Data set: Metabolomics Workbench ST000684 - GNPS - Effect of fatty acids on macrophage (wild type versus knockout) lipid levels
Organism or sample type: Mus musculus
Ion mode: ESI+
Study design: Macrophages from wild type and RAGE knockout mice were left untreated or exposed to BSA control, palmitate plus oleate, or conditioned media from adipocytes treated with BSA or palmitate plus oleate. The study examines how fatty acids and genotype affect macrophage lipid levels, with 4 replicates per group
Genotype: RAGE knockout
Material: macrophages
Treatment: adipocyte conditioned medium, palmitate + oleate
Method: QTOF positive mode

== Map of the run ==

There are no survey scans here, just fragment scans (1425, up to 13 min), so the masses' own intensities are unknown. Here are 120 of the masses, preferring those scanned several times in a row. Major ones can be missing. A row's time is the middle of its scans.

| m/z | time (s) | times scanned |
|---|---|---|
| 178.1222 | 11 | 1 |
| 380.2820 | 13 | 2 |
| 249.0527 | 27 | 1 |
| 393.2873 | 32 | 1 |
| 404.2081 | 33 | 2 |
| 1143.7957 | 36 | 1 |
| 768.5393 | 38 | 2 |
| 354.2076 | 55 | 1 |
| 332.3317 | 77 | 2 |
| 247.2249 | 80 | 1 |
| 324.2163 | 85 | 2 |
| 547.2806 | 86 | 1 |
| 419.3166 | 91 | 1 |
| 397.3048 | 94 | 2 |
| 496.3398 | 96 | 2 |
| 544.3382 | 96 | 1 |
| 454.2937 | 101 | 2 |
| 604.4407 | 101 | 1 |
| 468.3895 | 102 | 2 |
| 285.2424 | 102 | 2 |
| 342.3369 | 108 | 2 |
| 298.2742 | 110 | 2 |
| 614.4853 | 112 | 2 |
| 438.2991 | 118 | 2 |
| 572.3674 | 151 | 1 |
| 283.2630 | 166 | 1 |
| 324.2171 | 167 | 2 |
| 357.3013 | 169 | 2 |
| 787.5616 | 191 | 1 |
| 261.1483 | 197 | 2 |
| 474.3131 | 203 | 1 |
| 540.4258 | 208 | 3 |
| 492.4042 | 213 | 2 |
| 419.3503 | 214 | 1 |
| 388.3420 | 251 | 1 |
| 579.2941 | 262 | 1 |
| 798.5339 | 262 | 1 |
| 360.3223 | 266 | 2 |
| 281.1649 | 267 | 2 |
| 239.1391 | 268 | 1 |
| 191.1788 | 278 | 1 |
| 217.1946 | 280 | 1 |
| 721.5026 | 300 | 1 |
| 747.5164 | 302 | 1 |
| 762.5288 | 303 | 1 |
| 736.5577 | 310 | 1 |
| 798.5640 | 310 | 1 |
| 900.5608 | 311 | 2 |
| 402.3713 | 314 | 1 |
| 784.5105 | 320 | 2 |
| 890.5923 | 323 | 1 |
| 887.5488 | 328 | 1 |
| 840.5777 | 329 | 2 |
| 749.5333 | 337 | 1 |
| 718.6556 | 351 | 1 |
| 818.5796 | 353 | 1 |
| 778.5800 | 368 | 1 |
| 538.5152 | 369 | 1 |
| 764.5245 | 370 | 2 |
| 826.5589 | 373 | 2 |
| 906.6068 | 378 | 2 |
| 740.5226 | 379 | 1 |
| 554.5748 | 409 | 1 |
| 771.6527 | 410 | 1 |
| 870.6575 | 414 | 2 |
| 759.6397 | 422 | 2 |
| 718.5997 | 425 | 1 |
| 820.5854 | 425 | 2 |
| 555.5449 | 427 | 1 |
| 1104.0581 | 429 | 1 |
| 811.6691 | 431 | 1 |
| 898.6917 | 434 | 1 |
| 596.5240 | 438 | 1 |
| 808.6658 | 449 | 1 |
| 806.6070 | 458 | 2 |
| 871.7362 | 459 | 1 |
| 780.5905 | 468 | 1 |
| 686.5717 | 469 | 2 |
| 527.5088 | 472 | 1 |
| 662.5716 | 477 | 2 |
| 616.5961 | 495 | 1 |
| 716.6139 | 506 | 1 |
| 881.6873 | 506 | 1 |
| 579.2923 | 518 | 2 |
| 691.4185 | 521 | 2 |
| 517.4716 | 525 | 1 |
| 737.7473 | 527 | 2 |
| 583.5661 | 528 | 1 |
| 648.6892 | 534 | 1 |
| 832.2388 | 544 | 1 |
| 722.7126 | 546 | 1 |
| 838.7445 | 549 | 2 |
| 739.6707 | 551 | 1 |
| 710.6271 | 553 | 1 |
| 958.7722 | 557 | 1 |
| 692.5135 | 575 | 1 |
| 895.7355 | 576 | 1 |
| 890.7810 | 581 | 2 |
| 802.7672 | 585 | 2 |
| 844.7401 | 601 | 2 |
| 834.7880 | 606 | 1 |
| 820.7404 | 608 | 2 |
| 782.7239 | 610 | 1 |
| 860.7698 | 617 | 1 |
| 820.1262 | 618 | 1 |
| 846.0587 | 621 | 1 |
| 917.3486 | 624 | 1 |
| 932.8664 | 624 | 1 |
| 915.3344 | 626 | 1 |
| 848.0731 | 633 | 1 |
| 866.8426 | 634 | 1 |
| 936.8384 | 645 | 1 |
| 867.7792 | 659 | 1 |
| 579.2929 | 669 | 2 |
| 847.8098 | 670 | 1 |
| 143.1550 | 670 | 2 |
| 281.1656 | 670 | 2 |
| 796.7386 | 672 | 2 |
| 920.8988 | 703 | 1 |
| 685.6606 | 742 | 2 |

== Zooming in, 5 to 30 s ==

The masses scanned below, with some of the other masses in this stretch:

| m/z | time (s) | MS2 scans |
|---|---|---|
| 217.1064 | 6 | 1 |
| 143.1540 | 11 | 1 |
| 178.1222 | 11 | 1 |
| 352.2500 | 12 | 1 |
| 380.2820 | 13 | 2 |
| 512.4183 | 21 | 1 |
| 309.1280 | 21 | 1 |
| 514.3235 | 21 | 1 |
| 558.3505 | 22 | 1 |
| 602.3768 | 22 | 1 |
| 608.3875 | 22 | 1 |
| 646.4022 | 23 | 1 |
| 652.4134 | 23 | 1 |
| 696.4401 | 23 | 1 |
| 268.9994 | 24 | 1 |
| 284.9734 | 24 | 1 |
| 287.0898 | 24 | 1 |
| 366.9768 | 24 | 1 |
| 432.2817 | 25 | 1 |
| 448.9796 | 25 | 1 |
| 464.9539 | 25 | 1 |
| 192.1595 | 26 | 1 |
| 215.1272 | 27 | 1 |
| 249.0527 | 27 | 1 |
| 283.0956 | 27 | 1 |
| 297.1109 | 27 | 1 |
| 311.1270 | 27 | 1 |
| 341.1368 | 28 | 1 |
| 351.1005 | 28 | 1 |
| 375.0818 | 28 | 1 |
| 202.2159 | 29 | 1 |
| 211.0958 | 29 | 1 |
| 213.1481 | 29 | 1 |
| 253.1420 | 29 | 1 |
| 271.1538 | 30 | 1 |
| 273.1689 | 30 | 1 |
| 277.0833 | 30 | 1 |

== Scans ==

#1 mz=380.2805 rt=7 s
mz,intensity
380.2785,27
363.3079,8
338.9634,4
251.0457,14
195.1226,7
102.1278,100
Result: Fragments with one fitting formula: 102.1278 C6H16N+. Tentative formulas, best first: C22H38NO4+, score 0.43. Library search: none.

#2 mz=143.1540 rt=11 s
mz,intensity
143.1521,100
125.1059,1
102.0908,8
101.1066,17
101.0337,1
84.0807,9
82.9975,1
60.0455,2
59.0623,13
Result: Neutral losses: C3H6 to 101.1066, C3H9N to 84.0807. Fragments with one fitting formula: 101.1066 C5H13N2+, 84.0807 C5H10N+. No confident formula. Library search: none.

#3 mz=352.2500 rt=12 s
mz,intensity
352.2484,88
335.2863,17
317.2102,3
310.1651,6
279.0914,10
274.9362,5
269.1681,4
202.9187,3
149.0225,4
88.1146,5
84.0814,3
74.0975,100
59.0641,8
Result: Best ion formula, uncertain: C20H34NO4+. This scan alone may not settle the call.

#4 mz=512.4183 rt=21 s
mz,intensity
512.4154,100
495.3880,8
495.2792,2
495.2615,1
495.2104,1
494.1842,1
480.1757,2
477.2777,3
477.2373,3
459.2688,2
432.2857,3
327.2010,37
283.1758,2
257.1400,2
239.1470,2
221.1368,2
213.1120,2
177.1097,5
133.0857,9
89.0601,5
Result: Best ion formula, uncertain: C26H58NO8+. This scan alone may not settle the call. Estimated probability 0.71.
Ranked candidates for C26H54O8 [M+NH4]+:
- Dodecylheptaglycol, CCCCCCCCCCCCOCCOCCOCCOCCOCCOCCOCCO 25%
- not listed 75%
Fragment ions:
- 512.4154: C26H58NO8+ precursor
- 495.3880: C26H55O8+ (NH3 lost)
- 327.2010: C14H31O8+ (C12H27N lost)
- 283.1758: C12H27O7+
- 213.1120: C11H17O4+
- 133.0857: C6H13O3+
- 89.0601: C4H9O2+

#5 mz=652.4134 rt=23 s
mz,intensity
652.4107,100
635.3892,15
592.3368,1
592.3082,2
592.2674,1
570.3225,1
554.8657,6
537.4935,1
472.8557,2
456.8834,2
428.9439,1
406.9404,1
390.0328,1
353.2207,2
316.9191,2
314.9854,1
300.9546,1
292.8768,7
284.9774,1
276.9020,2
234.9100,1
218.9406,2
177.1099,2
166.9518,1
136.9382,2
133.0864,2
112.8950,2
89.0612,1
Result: Best ion formula, uncertain: C28H62NO15+. The call may need more than this one scan.

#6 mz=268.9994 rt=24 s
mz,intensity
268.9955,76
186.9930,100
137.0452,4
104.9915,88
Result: Likely salt cluster ion: C6H9O6Na4+. Estimated probability 0.97.

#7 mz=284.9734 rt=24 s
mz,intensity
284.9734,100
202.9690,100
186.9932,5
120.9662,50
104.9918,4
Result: Reads as inorganic or metal-containing ion. Estimated probability 0.80.

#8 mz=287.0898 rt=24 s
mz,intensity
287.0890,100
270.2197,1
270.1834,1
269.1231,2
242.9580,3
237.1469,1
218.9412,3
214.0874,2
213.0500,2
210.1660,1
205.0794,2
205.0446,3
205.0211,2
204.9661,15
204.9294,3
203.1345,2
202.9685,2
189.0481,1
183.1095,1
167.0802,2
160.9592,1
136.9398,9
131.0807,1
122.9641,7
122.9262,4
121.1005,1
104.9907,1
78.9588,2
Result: Fragments with one fitting formula: 131.0807 C5H11N2O2+, 121.1005 C9H13+. No confident formula. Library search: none.

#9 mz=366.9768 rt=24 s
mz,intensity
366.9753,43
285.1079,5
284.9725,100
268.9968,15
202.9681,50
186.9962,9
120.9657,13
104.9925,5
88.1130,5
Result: Reads as inorganic or metal-containing ion. Estimated probability 0.80.

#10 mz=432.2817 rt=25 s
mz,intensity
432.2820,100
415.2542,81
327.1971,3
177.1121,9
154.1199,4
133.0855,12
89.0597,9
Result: [M+NH4]+ of C18H38O10, probably Nonaethylene glycol, OCCOCCOCCOCCOCCOCCOCCOCCOCCO. Estimated probability 0.85. Class: Organooxygen compounds.
Ranked candidates for C18H38O10 [M+NH4]+:
- Nonaethylene glycol, OCCOCCOCCOCCOCCOCCOCCOCCOCCO 85%
- not listed 15%
Fragment ions:
- 432.2820: C18H42NO10+ precursor
- 415.2542: C18H39O10+ (NH3 lost)
- 177.1121: C8H17O4+
- 133.0855: C6H13O3+
- 89.0597: C4H9O2+

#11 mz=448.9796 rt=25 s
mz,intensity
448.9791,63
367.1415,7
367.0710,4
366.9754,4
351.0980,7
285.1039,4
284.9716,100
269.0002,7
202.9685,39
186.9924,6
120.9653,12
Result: Reads as inorganic or metal-containing ion. Estimated probability 0.80.

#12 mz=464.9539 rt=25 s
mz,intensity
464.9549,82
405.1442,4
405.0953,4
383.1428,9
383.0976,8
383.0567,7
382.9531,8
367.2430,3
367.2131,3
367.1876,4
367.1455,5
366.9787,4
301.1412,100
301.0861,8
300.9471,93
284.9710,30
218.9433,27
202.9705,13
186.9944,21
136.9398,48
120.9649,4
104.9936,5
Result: Reads as inorganic or metal-containing ion. Estimated probability 0.80.

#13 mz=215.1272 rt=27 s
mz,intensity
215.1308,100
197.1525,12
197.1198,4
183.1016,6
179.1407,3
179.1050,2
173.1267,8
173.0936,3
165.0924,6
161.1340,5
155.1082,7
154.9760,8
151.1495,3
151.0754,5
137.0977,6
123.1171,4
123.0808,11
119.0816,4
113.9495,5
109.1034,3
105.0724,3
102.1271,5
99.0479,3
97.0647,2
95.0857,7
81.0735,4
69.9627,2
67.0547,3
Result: Neutral losses: CH4O to 183.1016, 2 H2O to 179.1050. Fragments with one fitting formula: 123.1171 C9H15+, 123.0808 C8H11O+, 95.0857 C7H11+, 67.0547 C5H7+. No confident formula. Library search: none.

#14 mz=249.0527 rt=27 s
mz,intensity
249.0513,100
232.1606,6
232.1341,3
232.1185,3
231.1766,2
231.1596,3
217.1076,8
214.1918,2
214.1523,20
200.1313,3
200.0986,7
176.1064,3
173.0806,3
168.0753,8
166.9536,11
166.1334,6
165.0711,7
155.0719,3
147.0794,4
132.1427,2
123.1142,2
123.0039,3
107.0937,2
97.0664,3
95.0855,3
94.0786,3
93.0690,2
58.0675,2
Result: Best ion formula, uncertain: C11H14KO4+. Another ion of the same compound would help confirm this.

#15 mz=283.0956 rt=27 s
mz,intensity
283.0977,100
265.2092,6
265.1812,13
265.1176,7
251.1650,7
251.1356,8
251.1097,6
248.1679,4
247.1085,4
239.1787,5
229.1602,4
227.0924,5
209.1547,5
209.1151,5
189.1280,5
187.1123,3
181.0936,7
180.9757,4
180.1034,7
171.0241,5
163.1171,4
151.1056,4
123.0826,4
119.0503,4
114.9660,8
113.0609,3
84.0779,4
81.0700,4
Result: Fragments with one fitting formula: 81.0700 C6H9+. No confident formula. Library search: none.

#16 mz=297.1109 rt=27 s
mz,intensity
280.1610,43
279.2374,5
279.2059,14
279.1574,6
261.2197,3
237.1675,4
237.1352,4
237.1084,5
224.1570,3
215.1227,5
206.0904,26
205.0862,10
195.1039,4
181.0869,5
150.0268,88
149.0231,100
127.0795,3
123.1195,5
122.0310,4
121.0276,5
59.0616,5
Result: Best ion formula, uncertain: C18H17O4+.

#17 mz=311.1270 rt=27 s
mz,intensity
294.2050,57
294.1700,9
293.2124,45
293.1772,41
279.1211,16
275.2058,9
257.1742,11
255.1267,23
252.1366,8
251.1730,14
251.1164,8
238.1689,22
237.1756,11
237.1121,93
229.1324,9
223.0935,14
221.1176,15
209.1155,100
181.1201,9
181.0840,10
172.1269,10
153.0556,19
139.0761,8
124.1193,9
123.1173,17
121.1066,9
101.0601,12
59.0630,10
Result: Best ion formula, uncertain: C19H19O4+. The call may need more than this one scan.

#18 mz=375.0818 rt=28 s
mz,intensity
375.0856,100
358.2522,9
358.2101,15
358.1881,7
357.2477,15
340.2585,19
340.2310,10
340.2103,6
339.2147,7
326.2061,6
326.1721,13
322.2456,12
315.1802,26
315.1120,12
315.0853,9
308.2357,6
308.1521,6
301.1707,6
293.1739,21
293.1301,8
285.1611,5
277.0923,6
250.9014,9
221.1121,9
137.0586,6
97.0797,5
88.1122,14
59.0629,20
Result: Fragments with one fitting formula: 88.1122 C5H14N+. No confident formula. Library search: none.

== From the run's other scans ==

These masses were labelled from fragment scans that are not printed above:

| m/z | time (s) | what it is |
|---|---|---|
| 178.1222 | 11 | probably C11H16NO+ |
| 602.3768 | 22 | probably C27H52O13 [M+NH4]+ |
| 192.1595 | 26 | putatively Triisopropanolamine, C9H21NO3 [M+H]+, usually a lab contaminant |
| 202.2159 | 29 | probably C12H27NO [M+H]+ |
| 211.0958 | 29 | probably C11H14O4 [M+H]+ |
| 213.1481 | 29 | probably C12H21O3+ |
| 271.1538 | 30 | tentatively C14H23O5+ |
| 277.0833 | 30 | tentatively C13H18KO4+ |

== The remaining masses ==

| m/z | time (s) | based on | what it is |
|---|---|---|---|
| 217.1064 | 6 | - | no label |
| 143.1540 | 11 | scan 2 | no label |
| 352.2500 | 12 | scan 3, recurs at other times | tentatively C20H34NO4+ (perhaps background, or a peak's tail) |
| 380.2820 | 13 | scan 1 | no label |
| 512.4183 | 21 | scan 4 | tentatively C26H58NO8+ |
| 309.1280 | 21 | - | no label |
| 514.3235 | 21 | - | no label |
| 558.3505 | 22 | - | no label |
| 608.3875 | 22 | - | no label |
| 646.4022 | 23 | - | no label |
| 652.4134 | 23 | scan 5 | tentatively C28H62NO15+ |
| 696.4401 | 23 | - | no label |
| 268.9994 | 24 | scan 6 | probably a salt cluster ion |
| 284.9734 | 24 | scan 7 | probably an inorganic or metal-containing ion |
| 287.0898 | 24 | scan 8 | no label |
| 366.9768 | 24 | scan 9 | probably an inorganic or metal-containing ion |
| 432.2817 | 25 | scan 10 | likely Nonaethylene glycol, C18H38O10 [M+NH4]+, usually a lab contaminant |
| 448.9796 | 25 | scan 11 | probably an inorganic or metal-containing ion |
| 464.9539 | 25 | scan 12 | probably an inorganic or metal-containing ion |
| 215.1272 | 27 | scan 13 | no label |
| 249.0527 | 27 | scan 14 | tentatively C11H14KO4+ |
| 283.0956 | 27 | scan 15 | no label |
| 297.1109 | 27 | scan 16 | tentatively C18H17O4+ |
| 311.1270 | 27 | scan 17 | tentatively C19H19O4+ |
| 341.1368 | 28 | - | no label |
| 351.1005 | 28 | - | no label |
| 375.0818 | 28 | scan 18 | no label |
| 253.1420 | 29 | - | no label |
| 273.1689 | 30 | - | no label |